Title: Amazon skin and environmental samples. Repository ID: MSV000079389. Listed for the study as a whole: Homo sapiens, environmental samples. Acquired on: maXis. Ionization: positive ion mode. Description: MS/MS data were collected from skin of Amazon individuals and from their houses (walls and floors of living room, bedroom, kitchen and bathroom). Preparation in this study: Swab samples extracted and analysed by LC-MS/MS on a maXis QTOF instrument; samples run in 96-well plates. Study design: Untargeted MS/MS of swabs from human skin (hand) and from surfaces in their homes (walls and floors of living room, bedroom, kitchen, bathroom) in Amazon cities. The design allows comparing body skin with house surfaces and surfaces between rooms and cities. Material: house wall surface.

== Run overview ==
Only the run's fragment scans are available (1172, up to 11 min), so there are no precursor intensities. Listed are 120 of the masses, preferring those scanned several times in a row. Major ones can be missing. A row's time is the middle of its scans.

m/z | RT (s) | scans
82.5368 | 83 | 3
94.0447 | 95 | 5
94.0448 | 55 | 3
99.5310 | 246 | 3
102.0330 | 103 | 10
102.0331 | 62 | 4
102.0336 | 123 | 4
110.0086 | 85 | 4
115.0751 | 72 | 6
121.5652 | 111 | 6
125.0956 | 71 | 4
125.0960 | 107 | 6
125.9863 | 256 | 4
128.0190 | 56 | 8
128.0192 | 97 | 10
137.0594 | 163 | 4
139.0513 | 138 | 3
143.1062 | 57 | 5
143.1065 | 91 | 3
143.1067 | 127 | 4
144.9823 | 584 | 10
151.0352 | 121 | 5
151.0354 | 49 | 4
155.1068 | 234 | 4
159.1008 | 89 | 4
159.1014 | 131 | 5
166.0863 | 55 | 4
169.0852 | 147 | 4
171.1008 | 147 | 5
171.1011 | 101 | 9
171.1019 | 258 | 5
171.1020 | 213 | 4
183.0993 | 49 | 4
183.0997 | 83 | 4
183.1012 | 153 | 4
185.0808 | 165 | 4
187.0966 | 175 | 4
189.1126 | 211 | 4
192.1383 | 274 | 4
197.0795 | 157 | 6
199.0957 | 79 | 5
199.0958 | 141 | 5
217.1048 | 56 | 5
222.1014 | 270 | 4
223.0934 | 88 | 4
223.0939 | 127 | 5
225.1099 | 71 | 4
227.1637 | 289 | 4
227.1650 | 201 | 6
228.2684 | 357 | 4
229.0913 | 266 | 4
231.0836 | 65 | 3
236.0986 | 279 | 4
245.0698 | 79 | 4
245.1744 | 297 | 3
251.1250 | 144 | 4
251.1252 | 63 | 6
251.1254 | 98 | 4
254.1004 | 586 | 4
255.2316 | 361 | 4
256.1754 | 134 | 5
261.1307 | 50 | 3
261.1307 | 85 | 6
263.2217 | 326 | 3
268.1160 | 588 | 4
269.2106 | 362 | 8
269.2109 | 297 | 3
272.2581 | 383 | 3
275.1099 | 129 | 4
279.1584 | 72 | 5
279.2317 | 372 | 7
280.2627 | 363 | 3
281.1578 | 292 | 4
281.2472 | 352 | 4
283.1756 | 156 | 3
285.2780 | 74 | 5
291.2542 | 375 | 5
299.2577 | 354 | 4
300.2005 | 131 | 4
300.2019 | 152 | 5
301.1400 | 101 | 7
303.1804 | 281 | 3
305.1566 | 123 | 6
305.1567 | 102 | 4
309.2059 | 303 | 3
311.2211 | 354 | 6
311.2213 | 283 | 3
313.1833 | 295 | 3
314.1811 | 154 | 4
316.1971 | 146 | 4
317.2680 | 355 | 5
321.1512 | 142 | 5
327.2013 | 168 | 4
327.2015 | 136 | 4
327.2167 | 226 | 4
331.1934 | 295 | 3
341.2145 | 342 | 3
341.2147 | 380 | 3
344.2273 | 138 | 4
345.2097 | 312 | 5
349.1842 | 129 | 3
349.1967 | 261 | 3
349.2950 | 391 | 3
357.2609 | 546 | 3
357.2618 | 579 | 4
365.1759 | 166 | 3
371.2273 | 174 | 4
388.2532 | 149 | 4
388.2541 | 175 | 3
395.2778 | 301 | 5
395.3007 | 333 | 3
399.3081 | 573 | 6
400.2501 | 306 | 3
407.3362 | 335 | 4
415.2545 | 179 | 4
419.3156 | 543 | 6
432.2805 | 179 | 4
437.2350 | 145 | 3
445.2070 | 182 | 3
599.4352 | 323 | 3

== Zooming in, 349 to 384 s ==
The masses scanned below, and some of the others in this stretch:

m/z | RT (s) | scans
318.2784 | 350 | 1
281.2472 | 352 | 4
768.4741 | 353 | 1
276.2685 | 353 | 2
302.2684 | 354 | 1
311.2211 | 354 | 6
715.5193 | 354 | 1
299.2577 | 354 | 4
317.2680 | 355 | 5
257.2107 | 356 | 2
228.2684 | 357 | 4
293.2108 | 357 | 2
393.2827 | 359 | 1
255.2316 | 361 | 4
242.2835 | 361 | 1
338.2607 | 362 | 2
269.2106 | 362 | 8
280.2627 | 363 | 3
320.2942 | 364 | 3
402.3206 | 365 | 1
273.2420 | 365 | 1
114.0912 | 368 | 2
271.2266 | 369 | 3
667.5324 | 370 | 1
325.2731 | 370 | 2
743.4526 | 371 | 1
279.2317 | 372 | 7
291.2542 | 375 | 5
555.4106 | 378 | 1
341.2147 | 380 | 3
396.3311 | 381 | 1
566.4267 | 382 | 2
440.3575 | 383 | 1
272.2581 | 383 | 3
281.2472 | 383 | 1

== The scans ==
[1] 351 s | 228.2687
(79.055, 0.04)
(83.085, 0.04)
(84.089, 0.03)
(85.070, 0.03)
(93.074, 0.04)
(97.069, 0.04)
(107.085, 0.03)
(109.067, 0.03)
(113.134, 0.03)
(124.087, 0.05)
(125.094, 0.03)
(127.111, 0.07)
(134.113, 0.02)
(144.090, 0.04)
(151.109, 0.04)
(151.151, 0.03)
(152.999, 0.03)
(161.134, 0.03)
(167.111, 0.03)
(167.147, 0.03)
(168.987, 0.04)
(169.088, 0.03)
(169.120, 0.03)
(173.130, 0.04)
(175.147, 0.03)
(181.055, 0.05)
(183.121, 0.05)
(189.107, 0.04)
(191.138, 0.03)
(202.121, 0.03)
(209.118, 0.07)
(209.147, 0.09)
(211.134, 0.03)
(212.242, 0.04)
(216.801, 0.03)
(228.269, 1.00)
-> Tentative composition C15H34N+.

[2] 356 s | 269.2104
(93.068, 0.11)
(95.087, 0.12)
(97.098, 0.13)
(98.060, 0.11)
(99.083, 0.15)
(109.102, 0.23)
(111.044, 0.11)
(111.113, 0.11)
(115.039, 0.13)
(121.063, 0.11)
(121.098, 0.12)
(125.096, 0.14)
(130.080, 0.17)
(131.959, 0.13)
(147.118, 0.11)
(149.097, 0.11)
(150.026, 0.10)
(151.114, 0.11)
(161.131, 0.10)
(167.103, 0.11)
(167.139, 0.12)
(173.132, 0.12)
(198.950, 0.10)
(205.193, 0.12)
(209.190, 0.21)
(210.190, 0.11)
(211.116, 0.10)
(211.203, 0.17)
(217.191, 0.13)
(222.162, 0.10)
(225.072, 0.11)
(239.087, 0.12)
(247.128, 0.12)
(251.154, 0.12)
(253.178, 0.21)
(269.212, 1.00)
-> Tentative composition C16H29O3+.

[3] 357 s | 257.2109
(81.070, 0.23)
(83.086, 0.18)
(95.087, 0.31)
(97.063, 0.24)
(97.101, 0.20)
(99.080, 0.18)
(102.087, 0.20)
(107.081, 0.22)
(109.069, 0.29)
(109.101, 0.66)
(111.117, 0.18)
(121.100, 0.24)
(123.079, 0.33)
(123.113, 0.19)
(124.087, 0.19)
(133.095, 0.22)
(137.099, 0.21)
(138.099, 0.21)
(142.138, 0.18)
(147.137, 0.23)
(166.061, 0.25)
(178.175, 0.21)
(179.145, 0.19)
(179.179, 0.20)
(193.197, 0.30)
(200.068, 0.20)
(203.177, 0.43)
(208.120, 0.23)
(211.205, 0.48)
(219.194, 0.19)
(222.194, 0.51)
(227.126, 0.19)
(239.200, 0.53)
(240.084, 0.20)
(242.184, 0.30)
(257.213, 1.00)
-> The ion is C15H29O3+.

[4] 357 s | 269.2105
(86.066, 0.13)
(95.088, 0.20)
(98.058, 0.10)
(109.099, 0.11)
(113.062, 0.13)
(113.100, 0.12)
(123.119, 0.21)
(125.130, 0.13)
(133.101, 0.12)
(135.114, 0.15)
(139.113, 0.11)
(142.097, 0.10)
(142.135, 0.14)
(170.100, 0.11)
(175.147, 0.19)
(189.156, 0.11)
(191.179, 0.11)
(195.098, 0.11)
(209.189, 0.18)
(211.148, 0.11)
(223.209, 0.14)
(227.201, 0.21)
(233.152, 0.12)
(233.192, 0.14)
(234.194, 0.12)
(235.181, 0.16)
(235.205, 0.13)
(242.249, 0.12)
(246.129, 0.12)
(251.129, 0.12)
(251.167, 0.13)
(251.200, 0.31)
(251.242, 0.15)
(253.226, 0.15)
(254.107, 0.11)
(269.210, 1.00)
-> Tentative composition C16H29O3+.

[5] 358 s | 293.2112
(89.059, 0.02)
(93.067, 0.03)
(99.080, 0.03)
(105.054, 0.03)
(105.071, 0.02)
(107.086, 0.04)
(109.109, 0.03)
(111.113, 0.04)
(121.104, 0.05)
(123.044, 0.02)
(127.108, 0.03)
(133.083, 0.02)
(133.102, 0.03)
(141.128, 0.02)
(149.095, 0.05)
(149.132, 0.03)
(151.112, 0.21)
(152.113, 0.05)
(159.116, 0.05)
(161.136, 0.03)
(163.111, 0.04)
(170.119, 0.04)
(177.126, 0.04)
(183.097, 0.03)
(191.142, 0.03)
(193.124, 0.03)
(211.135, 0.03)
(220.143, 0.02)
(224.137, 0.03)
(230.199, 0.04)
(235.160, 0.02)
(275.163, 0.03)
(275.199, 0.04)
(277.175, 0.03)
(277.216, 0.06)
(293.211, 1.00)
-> The ion is C18H29O3+.

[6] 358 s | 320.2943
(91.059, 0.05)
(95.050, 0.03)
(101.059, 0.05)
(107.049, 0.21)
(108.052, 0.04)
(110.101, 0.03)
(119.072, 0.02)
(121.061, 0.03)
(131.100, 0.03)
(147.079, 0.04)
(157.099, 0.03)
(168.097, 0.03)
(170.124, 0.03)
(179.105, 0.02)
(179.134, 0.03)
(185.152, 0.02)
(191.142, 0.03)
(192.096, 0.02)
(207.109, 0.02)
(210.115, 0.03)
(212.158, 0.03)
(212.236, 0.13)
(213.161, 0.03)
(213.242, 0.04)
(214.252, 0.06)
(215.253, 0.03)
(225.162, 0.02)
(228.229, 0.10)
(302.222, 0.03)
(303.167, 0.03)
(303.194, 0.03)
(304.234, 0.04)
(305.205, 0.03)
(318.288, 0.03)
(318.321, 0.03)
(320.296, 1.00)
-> Tentative composition C21H38NO+.

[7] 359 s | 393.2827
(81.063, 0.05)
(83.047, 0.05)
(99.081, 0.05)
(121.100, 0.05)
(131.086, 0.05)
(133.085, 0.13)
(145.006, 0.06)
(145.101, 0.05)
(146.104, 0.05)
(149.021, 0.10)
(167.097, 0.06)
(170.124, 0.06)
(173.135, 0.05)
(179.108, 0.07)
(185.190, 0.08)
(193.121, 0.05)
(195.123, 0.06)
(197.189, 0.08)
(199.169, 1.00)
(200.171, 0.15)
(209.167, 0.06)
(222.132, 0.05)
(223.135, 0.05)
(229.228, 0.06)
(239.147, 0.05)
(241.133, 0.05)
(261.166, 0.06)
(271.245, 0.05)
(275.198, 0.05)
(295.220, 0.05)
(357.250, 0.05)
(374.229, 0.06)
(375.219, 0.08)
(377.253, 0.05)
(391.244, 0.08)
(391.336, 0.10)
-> Small ions: 131.086 C10H11+. Ranked ion formulas (unconfirmed): C20H41O7+ 0.08.

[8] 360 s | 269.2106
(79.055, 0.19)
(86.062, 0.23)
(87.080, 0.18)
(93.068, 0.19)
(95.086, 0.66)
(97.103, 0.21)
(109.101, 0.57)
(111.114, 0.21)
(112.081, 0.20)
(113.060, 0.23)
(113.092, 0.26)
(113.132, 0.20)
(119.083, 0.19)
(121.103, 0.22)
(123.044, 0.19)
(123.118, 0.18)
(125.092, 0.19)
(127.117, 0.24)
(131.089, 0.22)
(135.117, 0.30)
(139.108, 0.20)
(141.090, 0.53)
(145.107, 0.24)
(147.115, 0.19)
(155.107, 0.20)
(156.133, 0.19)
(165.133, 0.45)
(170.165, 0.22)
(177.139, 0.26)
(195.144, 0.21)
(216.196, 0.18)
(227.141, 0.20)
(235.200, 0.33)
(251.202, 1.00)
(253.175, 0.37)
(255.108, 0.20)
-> Small ions: 135.117 C10H15+, 123.118 C9H15+, 113.132 C8H17+, 113.060 C6H9O2+, 109.101 C8H13+, 95.086 C7H11+, 79.055 C6H7+.

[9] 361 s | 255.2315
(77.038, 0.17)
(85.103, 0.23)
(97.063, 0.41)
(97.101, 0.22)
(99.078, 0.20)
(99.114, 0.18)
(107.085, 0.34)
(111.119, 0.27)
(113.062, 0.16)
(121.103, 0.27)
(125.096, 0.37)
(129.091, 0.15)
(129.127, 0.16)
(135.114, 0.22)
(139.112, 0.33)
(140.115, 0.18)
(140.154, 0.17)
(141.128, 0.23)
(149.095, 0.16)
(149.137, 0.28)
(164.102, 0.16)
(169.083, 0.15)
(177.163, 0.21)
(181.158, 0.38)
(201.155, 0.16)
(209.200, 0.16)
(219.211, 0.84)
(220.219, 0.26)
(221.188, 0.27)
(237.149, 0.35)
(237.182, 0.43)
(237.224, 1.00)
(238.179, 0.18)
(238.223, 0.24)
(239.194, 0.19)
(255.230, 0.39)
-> The ion is C16H31O2+.

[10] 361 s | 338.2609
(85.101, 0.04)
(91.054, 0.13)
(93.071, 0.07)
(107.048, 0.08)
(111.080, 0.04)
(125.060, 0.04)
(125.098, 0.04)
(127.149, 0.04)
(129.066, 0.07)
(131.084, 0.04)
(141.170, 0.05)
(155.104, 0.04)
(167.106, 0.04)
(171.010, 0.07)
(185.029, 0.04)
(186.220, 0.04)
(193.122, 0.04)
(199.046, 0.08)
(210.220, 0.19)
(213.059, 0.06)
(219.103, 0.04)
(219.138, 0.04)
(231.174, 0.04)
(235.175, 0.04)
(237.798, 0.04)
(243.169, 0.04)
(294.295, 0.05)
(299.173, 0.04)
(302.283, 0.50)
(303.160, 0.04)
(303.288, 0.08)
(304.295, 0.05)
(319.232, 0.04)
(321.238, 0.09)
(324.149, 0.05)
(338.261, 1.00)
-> Tentative composition C21H37ClN+.

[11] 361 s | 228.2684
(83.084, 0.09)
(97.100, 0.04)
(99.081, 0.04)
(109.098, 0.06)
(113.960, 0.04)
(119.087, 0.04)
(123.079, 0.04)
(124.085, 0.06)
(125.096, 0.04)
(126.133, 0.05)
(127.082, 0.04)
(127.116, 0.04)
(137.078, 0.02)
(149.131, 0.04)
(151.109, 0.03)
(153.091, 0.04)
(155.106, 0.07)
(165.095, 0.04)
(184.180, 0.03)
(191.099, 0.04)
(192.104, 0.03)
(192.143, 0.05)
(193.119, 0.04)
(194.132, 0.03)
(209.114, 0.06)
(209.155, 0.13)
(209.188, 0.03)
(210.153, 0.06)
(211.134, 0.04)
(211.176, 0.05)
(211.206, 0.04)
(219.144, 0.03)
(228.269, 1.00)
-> Tentative composition C15H34N+.

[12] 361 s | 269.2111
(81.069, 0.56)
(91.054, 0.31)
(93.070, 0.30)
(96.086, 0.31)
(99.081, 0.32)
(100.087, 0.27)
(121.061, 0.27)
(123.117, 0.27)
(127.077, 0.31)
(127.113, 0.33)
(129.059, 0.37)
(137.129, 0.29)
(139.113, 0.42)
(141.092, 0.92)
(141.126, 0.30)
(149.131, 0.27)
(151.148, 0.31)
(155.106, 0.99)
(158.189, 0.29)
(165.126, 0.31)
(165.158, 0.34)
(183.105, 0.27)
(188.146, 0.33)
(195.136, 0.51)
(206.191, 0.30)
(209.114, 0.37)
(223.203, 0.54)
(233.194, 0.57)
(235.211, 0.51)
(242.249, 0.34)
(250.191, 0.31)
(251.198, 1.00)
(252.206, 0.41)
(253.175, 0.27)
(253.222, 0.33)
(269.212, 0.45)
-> Tentative composition C16H29O3+.

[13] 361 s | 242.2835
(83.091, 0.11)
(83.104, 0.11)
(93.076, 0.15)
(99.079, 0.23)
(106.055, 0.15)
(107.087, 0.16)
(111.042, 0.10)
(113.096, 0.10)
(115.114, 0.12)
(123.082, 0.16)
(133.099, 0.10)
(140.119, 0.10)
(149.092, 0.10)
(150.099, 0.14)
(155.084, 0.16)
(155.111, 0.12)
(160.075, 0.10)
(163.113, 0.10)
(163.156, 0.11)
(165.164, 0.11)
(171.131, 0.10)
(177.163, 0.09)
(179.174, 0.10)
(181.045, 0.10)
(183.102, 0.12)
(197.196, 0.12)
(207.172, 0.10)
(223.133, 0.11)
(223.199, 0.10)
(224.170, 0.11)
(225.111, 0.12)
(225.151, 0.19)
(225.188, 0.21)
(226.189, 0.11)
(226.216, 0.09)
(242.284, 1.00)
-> Tentative composition C16H36N+. A better scan would help confirm this. Much of the strong signal is not assigned to this ion.

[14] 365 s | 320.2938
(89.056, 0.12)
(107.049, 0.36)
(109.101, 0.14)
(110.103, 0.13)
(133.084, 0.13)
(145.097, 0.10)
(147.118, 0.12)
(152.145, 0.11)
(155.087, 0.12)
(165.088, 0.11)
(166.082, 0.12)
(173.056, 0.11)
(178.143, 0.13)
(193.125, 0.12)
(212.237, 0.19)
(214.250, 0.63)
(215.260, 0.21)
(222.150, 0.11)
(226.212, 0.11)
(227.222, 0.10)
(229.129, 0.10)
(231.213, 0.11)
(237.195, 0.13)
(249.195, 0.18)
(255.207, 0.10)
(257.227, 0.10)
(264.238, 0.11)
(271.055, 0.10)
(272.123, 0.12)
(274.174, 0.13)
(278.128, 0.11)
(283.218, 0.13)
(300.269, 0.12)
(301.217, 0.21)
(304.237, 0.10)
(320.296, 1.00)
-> Tentative composition C21H38NO+. A better scan would help confirm this. Much of the strong signal is not assigned to this ion.

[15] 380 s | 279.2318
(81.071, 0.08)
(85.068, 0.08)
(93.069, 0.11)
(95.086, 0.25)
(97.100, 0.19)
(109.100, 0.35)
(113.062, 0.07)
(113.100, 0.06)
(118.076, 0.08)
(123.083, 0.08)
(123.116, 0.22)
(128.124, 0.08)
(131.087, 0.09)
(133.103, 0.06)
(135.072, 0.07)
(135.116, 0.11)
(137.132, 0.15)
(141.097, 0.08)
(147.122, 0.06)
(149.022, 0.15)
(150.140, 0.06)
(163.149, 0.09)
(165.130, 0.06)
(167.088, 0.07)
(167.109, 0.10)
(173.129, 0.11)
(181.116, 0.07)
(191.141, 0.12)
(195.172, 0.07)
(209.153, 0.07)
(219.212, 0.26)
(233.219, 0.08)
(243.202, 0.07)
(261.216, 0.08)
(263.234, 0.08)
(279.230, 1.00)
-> The ion is C18H31O2+.

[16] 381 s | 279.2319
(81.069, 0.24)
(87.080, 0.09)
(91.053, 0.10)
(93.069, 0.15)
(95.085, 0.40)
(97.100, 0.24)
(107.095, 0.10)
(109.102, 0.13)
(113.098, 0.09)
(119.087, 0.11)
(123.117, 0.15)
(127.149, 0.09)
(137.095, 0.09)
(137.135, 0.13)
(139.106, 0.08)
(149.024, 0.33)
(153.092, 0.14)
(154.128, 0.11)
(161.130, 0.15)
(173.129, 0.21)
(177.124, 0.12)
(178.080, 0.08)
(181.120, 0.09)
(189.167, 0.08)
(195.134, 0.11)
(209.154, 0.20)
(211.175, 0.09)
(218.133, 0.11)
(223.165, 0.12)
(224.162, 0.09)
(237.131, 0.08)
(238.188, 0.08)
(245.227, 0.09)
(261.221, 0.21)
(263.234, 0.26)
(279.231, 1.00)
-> The ion is C18H31O2+.

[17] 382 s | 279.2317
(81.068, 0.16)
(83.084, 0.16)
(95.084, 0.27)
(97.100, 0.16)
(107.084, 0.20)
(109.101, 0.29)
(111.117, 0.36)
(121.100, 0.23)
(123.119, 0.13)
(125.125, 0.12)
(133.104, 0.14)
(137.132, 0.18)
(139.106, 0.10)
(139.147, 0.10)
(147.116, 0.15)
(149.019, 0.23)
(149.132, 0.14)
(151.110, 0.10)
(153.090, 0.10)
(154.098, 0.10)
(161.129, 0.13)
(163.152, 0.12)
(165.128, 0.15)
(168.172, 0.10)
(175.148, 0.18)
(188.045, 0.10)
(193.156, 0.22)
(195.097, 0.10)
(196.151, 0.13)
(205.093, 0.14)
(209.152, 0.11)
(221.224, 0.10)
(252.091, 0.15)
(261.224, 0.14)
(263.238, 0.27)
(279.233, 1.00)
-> The ion is C18H31O2+.

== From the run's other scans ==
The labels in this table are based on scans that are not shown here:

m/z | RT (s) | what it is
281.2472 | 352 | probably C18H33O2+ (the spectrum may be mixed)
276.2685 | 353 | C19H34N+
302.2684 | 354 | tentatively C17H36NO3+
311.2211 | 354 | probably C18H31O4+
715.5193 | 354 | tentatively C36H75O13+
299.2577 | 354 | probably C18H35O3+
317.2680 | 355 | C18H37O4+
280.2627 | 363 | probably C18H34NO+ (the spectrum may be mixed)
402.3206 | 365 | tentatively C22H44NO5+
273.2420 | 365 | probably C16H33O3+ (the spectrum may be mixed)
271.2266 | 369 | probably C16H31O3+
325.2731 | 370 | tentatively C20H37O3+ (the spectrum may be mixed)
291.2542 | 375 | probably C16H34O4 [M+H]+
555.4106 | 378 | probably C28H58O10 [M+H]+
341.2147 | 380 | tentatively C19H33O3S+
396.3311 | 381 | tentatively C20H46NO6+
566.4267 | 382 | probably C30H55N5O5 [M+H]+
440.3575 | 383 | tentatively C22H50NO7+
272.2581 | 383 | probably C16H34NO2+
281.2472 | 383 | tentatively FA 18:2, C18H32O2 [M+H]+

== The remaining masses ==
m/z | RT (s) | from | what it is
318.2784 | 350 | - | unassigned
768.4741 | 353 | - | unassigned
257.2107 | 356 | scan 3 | probably C15H29O3+
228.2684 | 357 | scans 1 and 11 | tentatively C15H34N+
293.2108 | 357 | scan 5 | probably C18H29O3+
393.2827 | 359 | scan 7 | unassigned
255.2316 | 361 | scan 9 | probably C16H31O2+
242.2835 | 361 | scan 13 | tentatively C16H36N+ (the spectrum may be mixed)
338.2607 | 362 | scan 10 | tentatively C21H37ClN+
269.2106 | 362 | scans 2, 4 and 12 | tentatively C16H29O3+
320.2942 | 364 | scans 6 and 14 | tentatively C21H38NO+
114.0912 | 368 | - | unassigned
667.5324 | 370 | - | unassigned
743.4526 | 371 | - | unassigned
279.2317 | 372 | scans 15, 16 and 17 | probably C18H31O2+